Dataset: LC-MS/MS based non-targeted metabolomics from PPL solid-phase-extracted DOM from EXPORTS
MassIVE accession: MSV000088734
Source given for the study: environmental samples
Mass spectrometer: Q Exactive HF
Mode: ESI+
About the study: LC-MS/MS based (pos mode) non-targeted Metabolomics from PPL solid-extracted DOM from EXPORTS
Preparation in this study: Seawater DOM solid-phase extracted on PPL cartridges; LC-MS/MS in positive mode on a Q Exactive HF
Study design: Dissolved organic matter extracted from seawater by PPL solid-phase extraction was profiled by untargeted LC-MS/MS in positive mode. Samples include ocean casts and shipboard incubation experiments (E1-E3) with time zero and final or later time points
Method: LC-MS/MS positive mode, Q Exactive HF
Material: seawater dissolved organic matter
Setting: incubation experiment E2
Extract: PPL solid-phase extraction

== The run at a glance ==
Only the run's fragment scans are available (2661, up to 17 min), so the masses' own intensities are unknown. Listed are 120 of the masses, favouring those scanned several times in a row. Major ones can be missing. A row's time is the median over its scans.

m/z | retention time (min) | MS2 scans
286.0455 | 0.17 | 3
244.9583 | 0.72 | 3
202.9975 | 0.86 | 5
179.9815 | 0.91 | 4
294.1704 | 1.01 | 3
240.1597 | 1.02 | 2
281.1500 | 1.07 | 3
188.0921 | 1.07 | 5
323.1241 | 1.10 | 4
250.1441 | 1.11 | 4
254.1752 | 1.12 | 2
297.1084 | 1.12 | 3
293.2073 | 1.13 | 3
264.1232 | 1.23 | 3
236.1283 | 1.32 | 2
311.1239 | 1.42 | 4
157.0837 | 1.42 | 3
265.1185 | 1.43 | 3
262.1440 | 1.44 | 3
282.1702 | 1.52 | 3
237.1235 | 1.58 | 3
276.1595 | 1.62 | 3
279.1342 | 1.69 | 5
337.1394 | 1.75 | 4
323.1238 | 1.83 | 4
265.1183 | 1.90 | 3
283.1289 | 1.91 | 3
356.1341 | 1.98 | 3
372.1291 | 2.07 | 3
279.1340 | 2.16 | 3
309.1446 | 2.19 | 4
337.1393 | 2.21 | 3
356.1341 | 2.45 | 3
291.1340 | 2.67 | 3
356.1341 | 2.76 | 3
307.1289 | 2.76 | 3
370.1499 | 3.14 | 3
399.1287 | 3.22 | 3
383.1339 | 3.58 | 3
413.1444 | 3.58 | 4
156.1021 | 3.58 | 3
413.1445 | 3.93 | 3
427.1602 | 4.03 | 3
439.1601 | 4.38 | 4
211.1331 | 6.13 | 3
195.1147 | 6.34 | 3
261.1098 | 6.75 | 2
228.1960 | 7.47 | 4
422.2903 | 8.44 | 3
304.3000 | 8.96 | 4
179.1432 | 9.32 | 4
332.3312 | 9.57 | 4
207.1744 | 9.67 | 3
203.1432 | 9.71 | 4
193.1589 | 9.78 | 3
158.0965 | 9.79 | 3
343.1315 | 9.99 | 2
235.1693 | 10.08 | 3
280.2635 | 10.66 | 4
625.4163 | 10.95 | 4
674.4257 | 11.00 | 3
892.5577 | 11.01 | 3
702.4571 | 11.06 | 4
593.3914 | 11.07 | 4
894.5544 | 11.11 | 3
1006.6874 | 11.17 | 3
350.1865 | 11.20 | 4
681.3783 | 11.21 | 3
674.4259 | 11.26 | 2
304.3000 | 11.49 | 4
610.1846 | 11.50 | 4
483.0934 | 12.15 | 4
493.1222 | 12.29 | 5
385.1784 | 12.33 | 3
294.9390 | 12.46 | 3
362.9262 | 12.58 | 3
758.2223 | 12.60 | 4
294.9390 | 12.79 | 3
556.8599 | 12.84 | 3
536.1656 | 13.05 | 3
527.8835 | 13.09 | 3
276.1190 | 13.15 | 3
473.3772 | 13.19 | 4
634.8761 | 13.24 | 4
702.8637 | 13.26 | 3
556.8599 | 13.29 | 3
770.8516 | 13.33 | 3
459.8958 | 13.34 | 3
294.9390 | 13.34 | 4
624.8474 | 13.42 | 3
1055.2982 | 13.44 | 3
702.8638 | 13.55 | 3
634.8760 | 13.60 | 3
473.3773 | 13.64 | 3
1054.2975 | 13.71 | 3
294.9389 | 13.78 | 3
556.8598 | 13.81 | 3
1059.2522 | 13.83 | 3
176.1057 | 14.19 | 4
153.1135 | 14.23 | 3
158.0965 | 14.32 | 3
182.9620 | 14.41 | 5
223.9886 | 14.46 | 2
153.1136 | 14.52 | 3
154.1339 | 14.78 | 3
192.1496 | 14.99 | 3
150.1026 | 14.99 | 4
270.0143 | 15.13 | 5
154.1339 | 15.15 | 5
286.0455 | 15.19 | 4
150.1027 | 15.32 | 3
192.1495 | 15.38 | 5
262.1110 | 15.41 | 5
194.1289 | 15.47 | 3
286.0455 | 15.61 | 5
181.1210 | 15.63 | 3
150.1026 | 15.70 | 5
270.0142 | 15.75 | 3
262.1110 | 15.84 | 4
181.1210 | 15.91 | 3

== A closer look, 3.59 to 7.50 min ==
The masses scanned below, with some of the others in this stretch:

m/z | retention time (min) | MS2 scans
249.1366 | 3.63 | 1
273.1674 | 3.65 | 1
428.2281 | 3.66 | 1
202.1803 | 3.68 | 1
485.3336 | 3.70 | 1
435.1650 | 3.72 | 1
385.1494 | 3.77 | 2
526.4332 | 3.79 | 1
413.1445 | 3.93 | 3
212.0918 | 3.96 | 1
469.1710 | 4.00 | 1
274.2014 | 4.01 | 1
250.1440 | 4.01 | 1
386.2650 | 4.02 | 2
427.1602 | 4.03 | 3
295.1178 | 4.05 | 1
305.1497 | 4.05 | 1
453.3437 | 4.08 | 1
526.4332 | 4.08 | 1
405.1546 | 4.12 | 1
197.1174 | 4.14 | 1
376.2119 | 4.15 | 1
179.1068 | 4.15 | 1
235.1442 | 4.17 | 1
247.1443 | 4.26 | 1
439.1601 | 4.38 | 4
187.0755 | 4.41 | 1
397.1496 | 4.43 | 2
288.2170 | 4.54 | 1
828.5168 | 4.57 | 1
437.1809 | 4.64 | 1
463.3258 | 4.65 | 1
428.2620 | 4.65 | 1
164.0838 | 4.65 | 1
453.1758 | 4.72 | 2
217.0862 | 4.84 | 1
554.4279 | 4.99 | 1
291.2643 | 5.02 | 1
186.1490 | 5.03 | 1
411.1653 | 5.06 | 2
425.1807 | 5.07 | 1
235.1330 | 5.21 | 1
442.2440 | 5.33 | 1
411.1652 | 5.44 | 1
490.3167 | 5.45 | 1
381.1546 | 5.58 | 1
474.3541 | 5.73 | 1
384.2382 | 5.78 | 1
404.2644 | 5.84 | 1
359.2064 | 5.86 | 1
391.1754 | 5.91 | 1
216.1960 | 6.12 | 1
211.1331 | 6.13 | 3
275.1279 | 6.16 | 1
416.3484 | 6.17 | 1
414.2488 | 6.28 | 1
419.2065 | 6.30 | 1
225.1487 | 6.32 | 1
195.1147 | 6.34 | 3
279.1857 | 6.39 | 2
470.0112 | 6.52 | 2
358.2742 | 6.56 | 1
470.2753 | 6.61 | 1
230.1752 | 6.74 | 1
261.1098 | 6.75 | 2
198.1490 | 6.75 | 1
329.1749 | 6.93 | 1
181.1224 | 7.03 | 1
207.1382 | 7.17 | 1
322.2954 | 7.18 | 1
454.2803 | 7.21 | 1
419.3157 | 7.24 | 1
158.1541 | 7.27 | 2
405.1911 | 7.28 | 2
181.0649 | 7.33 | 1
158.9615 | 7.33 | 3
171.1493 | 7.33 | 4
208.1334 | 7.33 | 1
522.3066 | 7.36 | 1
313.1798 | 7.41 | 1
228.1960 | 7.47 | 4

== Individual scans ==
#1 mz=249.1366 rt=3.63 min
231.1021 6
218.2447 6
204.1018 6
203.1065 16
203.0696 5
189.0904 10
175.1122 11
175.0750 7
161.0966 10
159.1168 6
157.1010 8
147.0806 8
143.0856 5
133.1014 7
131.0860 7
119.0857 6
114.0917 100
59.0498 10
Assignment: Low-mass fragments fit 143.0856 C11H11+, 133.1014 C10H13+, 131.0860 C10H11+, 119.0857 C9H11+, 114.0917 C6H12NO+, 59.0498 C3H7O+.

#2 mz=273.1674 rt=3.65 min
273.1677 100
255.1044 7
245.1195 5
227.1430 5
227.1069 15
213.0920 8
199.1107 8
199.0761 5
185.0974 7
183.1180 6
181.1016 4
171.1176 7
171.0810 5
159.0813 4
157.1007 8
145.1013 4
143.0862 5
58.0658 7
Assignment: The ion is C12H26NaO5+. Another ion of the same compound would help confirm this.

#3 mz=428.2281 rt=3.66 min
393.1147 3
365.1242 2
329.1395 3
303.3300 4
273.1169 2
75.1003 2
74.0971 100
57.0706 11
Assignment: Low-mass fragments fit 74.0971 C4H12N+, 57.0706 C4H9+. Candidate ion formulas, none certain: C21H34NO8+ 0.58.

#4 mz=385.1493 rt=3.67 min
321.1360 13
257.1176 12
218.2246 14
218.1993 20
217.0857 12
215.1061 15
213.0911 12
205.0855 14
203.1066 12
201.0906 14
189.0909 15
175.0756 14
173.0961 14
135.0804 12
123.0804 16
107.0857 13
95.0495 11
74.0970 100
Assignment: Ion formula probably C18H25O9+.

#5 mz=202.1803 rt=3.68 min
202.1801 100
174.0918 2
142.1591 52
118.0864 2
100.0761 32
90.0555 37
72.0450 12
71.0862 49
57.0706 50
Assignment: C11H24NO2+; most likely C11H23NO2 as [M+H]+. No structure assigned. Class: Carboxylic acids and derivatives.
Annotated peaks: 202.1801 precursor; 142.1591 C9H20N+ (C2H4O2 lost); 118.0864 C5H12NO2+ (C6H12 lost); 100.0761 C5H10NO+; 90.0555 C3H8NO2+; 72.0450 C3H6NO+; 71.0862 C5H11+; 57.0706 C4H9+

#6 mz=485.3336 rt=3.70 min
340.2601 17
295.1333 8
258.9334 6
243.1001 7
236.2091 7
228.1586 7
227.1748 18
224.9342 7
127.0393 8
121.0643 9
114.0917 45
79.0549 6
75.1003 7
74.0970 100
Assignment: C24H45N4O6+; most likely C24H44N4O6 as [M+H]+. No structure assigned. A better scan would help confirm this.
Annotated peaks: 340.2601 C18H34N3O3+; 127.0393 C6H7O3+; 121.0643 C8H9O+; 114.0917 C6H12NO+; 79.0549 C6H7+; 74.0970 C4H12N+

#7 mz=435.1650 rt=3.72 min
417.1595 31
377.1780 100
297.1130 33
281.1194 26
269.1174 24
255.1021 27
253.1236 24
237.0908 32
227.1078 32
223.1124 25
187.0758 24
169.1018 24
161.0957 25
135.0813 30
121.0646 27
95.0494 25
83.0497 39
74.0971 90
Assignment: Ion formula probably C22H27O9+.
Annotated peaks: 297.1130 C18H17O4+; 269.1174 C17H17O3+; 255.1021 C16H15O3+; 253.1236 C17H17O2+; 227.1078 C15H15O2+; 223.1124 C16H15O+; 187.0758 C12H11O2+; 169.1018 C13H13+; 161.0957 C11H13O+; 135.0813 C9H11O+; 121.0646 C8H9O+; 95.0494 C6H7O+; 83.0497 C5H7O+

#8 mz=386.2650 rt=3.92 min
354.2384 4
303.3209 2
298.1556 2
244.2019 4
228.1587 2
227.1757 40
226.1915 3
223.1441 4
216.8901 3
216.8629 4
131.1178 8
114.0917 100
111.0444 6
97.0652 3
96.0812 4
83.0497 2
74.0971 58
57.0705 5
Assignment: C19H36N3O5+; most likely C19H35N3O5 as [M+H]+. No structure assigned.
Annotated peaks: 244.2019 C12H26N3O2+; 227.1757 C12H23N2O2+; 131.1178 C6H15N2O+; 114.0917 C6H12NO+; 111.0444 C6H7O2+; 74.0971 C4H12N+; 57.0705 C4H9+

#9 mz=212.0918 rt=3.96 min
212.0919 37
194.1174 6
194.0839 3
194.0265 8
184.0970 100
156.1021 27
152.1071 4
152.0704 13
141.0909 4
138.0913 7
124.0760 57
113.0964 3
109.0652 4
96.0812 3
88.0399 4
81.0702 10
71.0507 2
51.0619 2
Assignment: The ion is C10H14NO4+.
Annotated peaks: 212.0919 precursor; 184.0970 C9H14NO3+ (CO lost); 156.1021 C8H14NO2+ (C2O2 lost); 152.0704 C8H10NO2+ (C2H4O2 lost); 141.0909 C8H13O2+ (C2HNO2 lost); 138.0913 C8H12NO+ (C2H2O3 lost); 124.0760 C7H10NO+ (C3H4O3 lost); 109.0652 C7H9O+; 81.0702 C6H9+

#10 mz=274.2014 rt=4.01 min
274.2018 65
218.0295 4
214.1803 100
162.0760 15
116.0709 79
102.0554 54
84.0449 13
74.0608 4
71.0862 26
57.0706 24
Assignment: The ion is C14H28NO4+. Class: Carboxylic acids and derivatives.
Annotated peaks: 274.2018 precursor; 214.1803 C12H24NO2+ (C2H4O2 lost); 162.0760 C6H12NO4+; 116.0709 C5H10NO2+; 102.0554 C4H8NO2+; 84.0449 C4H6NO+; 71.0862 C5H11+; 57.0706 C4H9+

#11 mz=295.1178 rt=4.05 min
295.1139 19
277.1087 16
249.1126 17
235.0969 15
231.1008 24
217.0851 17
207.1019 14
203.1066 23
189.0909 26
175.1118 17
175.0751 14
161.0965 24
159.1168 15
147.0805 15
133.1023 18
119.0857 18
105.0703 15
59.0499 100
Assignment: C15H19O6+; most likely C15H18O6 as [M+H]+. No structure assigned.
Candidates for C15H18O6 [M+H]+, with the chance of each: 10% Merrilactone A, CC12OC3C4(C)C(=O)OCC4(C)C4(CC1O)OC(=O)CC324; 90% other
Annotated peaks: 277.1087 C15H17O5+ (H2O lost); 249.1126 C14H17O4+ (CH2O2 lost); 235.0969 C13H15O4+ (C2H4O2 lost); 207.1019 C12H15O3+ (C3H4O3 lost); 203.1066 C13H15O2+ (C2H4O4 lost); 189.0909 C12H13O2+; 175.1118 C12H15O+; 175.0751 C11H11O2+; 161.0965 C11H13O+; 159.1168 C12H15+; 147.0805 C10H11O+; 133.1023 C10H13+; 119.0857 C9H11+; 105.0703 C8H9+; 59.0499 C3H7O+

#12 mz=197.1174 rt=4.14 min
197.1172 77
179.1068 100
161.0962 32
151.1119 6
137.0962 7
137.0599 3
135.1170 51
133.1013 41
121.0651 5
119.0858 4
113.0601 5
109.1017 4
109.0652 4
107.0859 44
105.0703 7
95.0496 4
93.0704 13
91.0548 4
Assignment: Putatively Loliolide (C11H16O3, [M+H]+): CC1(C)CC(O)CC2(C)OC(=O)C=C12. (Organoheterocyclic compounds / Benzofurans).
Annotated peaks: 197.1172 precursor; 179.1068 C11H15O2+ (H2O lost); 161.0962 C11H13O+ (2 H2O lost); 151.1119 C10H15O+ (CH2O2 lost); 137.0962 C9H13O+ (C2H4O2 lost); 137.0599 C8H9O2+ (C3H8O lost); 135.1170 C10H15+ (CH2O3 lost); 133.1013 C10H13+ (CH2O2 + H2O lost); 121.0651 C8H9O+ (C3H8O2 lost); 119.0858 C9H11+ (C2H6O3 lost); 113.0601 C6H9O2+ (C5H8O lost); 109.1017 C8H13+ (C3H4O3 lost); 109.0652 C7H9O+ (C4H8O2 lost); 107.0859 C8H11+ (C3H6O3 lost); 105.0703 C8H9+ (C3H8O3 lost); 95.0496 C6H7O+; 93.0704 C7H9+; 91.0548 C7H7+

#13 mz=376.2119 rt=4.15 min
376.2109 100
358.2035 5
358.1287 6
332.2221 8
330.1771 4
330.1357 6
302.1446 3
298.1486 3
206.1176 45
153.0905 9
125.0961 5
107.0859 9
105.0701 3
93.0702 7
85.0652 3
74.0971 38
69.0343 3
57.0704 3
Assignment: Losses from the precursor: H2O to 358.2035, CO2 to 332.2221. Low-mass fragments fit 125.0961 C8H13O+, 107.0859 C8H11+, 105.0701 C8H9+, 93.0702 C7H9+, 85.0652 C5H9O+, 74.0971 C4H12N+, 57.0704 C4H9+.

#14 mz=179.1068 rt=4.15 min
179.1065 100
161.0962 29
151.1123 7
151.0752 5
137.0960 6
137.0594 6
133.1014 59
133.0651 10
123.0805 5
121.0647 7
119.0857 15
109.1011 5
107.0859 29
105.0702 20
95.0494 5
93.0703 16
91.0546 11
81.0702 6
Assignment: Elutes with scan 12, and the two masses fit one molecule, C11H16O3, as [M+H]+ there and [M+H-H2O]+ here. So this ion is probably C11H15O2+.
Annotated peaks: 179.1065 precursor; 161.0962 C11H13O+ (H2O lost); 151.1123 C10H15O+ (CO lost); 151.0752 C9H11O2+ (C2H4 lost); 137.0960 C9H13O+ (C2H2O lost); 137.0594 C8H9O2+ (C3H6 lost); 133.1014 C10H13+ (CH2O2 lost); 133.0651 C9H9O+ (C2H6O lost); 123.0805 C8H11O+ (C3H4O lost); 121.0647 C8H9O+ (C3H6O lost); 119.0857 C9H11+ (C2H4O2 lost); 109.1011 C8H13+ (C3H2O2 lost); 107.0859 C8H11+ (C3H4O2 lost); 105.0702 C8H9+ (C3H6O2 lost); 95.0494 C6H7O+ (C5H8O lost); 93.0703 C7H9+ (C4H6O2 lost); 91.0546 C7H7+ (C4H8O2 lost); 81.0702 C6H9+ (C5H6O2 lost)

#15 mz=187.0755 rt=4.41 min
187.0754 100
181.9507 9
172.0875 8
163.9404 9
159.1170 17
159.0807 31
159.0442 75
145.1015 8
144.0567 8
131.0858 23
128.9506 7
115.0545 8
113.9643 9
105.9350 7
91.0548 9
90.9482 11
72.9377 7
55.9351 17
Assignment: The ion is C12H11O2+.
Annotated peaks: 187.0754 precursor; 159.0807 C11H11O+ (CO lost); 159.0442 C10H7O2+ (C2H4 lost); 144.0567 C10H8O+•; 131.0858 C10H11+ (C2O2 lost); 115.0545 C9H7+ (C3H4O2 lost); 91.0548 C7H7+ (C5H4O2 lost)

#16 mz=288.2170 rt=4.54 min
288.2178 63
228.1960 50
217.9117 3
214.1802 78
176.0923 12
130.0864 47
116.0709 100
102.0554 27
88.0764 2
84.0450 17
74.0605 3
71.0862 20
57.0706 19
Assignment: The ion is C15H30NO4+.
Annotated peaks: 288.2178 precursor; 228.1960 C13H26NO2+ (C2H4O2 lost); 214.1802 C12H24NO2+ (C3H6O2 lost); 176.0923 C7H14NO4+; 130.0864 C6H12NO2+; 116.0709 C5H10NO2+; 102.0554 C4H8NO2+; 84.0450 C4H6NO+; 71.0862 C5H11+; 57.0706 C4H9+

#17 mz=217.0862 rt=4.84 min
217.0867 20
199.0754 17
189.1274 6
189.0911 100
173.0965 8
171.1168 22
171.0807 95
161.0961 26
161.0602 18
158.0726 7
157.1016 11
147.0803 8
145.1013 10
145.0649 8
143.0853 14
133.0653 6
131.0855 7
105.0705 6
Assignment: The ion is C13H13O3+.
Annotated peaks: 217.0867 precursor; 199.0754 C13H11O2+ (H2O lost); 189.0911 C12H13O2+ (CO lost); 173.0965 C12H13O+ (CO2 lost); 171.0807 C12H11O+ (CH2O2 lost); 161.0961 C11H13O+ (C2O2 lost); 161.0602 C10H9O2+ (C3H4O lost); 147.0803 C10H11O+ (C3H2O2 lost); 145.1013 C11H13+ (C2O3 lost); 145.0649 C10H9O+ (C3H4O2 lost); 143.0853 C11H11+ (C2H2O3 lost); 133.0653 C9H9O+ (C4H4O2 lost); 131.0855 C10H11+ (C3H2O3 lost); 105.0705 C8H9+

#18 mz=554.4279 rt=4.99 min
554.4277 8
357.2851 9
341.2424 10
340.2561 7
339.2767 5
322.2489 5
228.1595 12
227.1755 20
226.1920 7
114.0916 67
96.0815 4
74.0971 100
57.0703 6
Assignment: C29H56N5O5+; most likely C29H55N5O5 as [M+H]+. No structure assigned. A better scan would help confirm this.
Annotated peaks: 554.4277 precursor; 341.2424 C16H31N5O3+•; 340.2561 C13H34N5O5+; 339.2767 C18H35N4O2+; 228.1595 C12H22NO3+; 227.1755 C12H23N2O2+; 226.1920 C12H24N3O+; 114.0916 C6H12NO+; 74.0971 C4H12N+; 57.0703 C4H9+

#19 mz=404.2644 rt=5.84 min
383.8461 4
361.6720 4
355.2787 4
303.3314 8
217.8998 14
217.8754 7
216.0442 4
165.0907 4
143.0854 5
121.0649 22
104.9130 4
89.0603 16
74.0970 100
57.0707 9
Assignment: Ion formula probably C20H38NO7+.
Annotated peaks: 165.0907 C10H13O2+; 143.0854 C11H11+; 121.0649 C8H9O+; 89.0603 C4H9O2+; 57.0707 C4H9+

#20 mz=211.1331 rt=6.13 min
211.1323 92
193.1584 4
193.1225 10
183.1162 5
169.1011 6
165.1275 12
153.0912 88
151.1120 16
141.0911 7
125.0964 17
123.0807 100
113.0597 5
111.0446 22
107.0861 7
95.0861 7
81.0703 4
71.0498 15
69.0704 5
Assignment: The ion is C12H19O3+.
Annotated peaks: 211.1323 precursor; 193.1225 C12H17O2+ (H2O lost); 165.1275 C11H17O+ (CH2O2 lost); 153.0912 C9H13O2+ (C3H6O lost); 151.1120 C10H15O+ (C2H4O2 lost); 141.0911 C8H13O2+ (C4H6O lost); 125.0964 C8H13O+ (C4H6O2 lost); 123.0807 C8H11O+ (C4H8O2 lost); 113.0597 C6H9O2+ (C6H10O lost); 111.0446 C6H7O2+; 107.0861 C8H11+; 95.0861 C7H11+; 81.0703 C6H9+; 71.0498 C4H7O+; 69.0704 C5H9+

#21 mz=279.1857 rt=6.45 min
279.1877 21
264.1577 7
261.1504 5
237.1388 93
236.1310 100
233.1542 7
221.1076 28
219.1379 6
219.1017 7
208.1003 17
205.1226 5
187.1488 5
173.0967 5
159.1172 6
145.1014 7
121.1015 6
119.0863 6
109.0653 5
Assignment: C19H23N2+; most likely C19H22N2 as [M+H]+. No structure assigned.
Candidates for C19H22N2 [M+H]+, with the chance of each: 10% CCN(c1ccc(-c2cc3ccccc3[nH]2)cc1)C(C)C (in silico); 90% other
Annotated peaks: 279.1877 precursor; 237.1388 C16H17N2+ (C3H6 lost); 236.1310 C16H16N2+•; 221.1076 C15H13N2+ (C4H10 lost); 208.1003 C14H12N2+•; 187.1488 C14H19+ (C5H4N2 lost); 159.1172 C12H15+; 145.1014 C11H13+; 121.1015 C9H13+; 119.0863 C9H11+

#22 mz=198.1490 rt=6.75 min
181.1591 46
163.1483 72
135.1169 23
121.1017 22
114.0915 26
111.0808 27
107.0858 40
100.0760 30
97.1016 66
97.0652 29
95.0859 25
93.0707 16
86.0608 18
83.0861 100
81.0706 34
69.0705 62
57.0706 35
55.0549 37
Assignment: Ion formula probably C11H20NO2+.
Annotated peaks: 135.1169 C10H15+ (CH5NO2 lost); 121.1017 C9H13+ (C2H7NO2 lost); 114.0915 C6H12NO+ (C5H8O lost); 111.0808 C7H11O+ (C4H9NO lost); 107.0858 C8H11+ (C3H9NO2 lost); 100.0760 C5H10NO+ (C6H10O lost); 97.1016 C7H13+; 97.0652 C6H9O+; 95.0859 C7H11+; 93.0707 C7H9+; 86.0608 C4H8NO+; 83.0861 C6H11+; 81.0706 C6H9+; 69.0705 C5H9+; 57.0706 C4H9+; 55.0549 C4H7+

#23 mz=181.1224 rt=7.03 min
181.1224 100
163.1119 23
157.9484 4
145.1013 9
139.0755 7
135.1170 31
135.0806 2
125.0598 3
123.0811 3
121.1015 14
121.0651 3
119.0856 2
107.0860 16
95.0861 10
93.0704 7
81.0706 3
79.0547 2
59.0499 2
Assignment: Dihydroactinidiolide, C11H16O2, [M+H]+, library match (level 2). SMILES CC1(C)CCCC2(C)OC(=O)C=C12.
Annotated peaks: 181.1224 precursor; 163.1119 C11H15O+ (H2O lost); 145.1013 C11H13+ (2 H2O lost); 139.0755 C8H11O2+ (C3H6 lost); 135.1170 C10H15+ (CH2O2 lost); 125.0598 C7H9O2+ (C4H8 lost); 123.0811 C8H11O+ (C3H6O lost); 121.1015 C9H13+ (C2H4O2 lost); 121.0651 C8H9O+ (C3H8O lost); 119.0856 C9H11+ (C2H6O2 lost); 107.0860 C8H11+ (C3H6O2 lost); 95.0861 C7H11+ (C4H6O2 lost); 93.0704 C7H9+ (C4H8O2 lost); 81.0706 C6H9+; 79.0547 C6H7+; 59.0499 C3H7O+

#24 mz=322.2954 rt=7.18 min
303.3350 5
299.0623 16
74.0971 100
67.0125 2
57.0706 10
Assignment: Low-mass fragments fit 74.0971 C4H12N+, 57.0706 C4H9+.

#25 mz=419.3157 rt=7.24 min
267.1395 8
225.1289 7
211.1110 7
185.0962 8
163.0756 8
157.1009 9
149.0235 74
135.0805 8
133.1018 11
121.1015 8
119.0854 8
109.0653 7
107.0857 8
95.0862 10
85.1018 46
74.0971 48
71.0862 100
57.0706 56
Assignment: C26H43O4+; most likely C26H42O4 as [M+H]+. No structure assigned. Class: Benzene and substituted derivatives.
Annotated peaks: 225.1289 C16H17O+; 185.0962 C13H13O+; 163.0756 C10H11O2+; 157.1009 C12H13+; 149.0235 C8H5O3+; 135.0805 C9H11O+; 133.1018 C10H13+; 121.1015 C9H13+; 119.0854 C9H11+; 109.0653 C7H9O+; 107.0857 C8H11+; 95.0862 C7H11+; 85.1018 C6H13+; 71.0862 C5H11+; 57.0706 C4H9+

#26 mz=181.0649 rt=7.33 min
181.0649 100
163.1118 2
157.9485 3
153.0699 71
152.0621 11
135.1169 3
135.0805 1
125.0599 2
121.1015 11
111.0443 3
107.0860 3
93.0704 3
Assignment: Ion formula probably C13H9O+. A better scan would help confirm this.
Candidates, with the chance of each: 16% Fluorenone, O=C1c2ccccc2-c2ccccc21 as [M+H]+; 3% 4-phenylbenzoic-acid, O=C(O)c1ccc(-c2ccccc2)cc1 as [M+H-H2O]+; 81% other
Annotated peaks: 153.0699 C12H9+ (CO lost); 152.0621 C12H8+•

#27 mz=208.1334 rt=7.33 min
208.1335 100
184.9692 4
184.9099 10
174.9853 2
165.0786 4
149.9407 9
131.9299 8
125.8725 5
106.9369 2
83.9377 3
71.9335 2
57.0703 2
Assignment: Likely inorganic or metal-containing ion.

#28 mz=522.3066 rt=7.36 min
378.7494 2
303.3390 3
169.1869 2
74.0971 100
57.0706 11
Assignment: Ion formula probably C28H44NO8+.
Annotated peaks: 74.0971 C4H12N+; 57.0706 C4H9+

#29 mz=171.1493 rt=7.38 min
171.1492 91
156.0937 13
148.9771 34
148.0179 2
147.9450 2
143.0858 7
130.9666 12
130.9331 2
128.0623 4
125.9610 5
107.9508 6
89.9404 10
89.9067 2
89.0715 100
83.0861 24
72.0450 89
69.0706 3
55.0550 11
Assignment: Tentatively 3-Cyclohexyl-1,1-dimethylurea, CN(C)C(=O)NC1CCCCC1 (C9H18N2O, [M+H]+).
Candidates for C9H18N2O [M+H]+, with the chance of each: 55% 3-Cyclohexyl-1,1-dimethylurea, CN(C)C(=O)NC1CCCCC1; 45% other
Annotated peaks: 171.1492 precursor; 89.0715 C3H9N2O+ (C6H10 lost); 83.0861 C6H11+ (C3H8N2O lost); 72.0450 C3H6NO+ (C6H13N lost); 55.0550 C4H7+

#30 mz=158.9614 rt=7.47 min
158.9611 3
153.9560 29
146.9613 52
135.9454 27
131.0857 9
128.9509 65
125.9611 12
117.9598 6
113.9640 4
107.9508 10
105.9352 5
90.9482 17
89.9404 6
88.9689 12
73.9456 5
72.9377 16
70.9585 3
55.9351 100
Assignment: Likely salt cluster ion.

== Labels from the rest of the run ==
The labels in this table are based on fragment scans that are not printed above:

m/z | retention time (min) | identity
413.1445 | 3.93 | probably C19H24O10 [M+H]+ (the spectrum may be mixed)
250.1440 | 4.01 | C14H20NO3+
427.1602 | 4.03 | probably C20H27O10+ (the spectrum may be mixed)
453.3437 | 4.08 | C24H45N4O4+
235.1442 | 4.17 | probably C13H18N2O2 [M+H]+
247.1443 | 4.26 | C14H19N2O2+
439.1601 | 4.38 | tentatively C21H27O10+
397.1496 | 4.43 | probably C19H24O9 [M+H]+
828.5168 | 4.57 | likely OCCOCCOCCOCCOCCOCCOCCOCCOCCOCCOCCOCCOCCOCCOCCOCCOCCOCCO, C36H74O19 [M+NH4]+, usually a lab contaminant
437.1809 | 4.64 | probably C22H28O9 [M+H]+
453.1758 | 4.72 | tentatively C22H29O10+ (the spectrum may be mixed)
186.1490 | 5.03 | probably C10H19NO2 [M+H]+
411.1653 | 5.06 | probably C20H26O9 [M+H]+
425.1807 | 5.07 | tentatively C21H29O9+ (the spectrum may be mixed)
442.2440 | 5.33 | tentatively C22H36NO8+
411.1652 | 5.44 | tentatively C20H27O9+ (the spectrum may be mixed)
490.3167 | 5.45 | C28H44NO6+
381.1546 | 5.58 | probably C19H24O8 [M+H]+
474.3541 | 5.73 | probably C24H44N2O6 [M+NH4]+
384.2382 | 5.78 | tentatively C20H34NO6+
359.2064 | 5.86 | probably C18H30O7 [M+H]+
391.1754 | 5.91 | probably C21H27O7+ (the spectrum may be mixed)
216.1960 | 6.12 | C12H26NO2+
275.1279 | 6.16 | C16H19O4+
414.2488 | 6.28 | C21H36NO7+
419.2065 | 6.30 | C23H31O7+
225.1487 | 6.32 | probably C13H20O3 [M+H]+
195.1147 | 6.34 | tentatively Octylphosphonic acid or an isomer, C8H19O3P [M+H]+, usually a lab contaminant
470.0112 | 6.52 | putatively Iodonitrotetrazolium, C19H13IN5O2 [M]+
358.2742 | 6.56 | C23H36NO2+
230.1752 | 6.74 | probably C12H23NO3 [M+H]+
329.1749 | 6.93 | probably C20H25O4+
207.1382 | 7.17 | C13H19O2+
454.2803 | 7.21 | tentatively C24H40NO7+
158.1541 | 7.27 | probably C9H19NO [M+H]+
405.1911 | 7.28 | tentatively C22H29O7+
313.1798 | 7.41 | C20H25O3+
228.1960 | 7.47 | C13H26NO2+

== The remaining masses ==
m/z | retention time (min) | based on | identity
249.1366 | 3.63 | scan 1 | unassigned
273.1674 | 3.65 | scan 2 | probably C12H26NaO5+
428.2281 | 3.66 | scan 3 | unassigned
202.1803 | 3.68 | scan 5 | probably C11H23NO2 [M+H]+
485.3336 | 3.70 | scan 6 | probably C24H44N4O6 [M+H]+
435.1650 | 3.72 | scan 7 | tentatively C22H27O9+
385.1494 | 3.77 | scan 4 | tentatively C18H25O9+
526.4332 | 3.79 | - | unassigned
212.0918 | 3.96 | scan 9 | C10H14NO4+
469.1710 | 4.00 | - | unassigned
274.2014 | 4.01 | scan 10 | C14H28NO4+
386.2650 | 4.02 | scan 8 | probably C19H35N3O5 [M+H]+
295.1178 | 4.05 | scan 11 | probably C15H18O6 [M+H]+
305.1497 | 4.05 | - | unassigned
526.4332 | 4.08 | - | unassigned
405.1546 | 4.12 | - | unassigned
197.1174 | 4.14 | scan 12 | putatively Loliolide, C11H16O3 [M+H]+
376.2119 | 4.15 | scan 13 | unassigned
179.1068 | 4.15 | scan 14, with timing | probably [M+H-H2O]+ of the molecule that gives 197.1174 (putatively Loliolide)
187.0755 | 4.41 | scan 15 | C12H11O2+
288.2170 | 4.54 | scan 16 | C15H30NO4+
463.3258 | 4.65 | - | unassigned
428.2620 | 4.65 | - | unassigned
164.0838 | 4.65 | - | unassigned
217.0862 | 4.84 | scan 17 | C13H13O3+
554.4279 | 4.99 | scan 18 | probably C29H55N5O5 [M+H]+
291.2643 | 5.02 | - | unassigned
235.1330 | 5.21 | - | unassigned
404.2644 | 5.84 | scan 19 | tentatively C20H38NO7+
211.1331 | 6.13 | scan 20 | C12H19O3+
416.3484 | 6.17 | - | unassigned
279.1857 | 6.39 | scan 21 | probably C19H22N2 [M+H]+
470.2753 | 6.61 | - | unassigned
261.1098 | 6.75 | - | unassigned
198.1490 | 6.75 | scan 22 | tentatively C11H20NO2+
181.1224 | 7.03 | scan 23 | putatively Dihydroactinidiolide, C11H16O2 [M+H]+
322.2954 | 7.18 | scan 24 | unassigned
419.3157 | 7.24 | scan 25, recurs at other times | probably C26H42O4 [M+H]+ (perhaps background, or a peak's tail)
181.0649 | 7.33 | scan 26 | tentatively C13H9O+
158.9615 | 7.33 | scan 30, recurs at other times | probably a salt cluster ion (perhaps background, or a peak's tail)
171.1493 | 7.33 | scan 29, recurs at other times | tentatively 3-Cyclohexyl-1,1-dimethylurea, C9H18N2O [M+H]+ (perhaps background, or a peak's tail)
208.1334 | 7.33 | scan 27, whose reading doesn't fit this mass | unassigned
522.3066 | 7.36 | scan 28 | tentatively C28H44NO8+

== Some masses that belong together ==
- At 4.14 min, 2 masses probably come from one molecule, putatively Loliolide (C11H16O3): 197.1174 [M+H]+ and 179.1068 [M+H-H2O]+.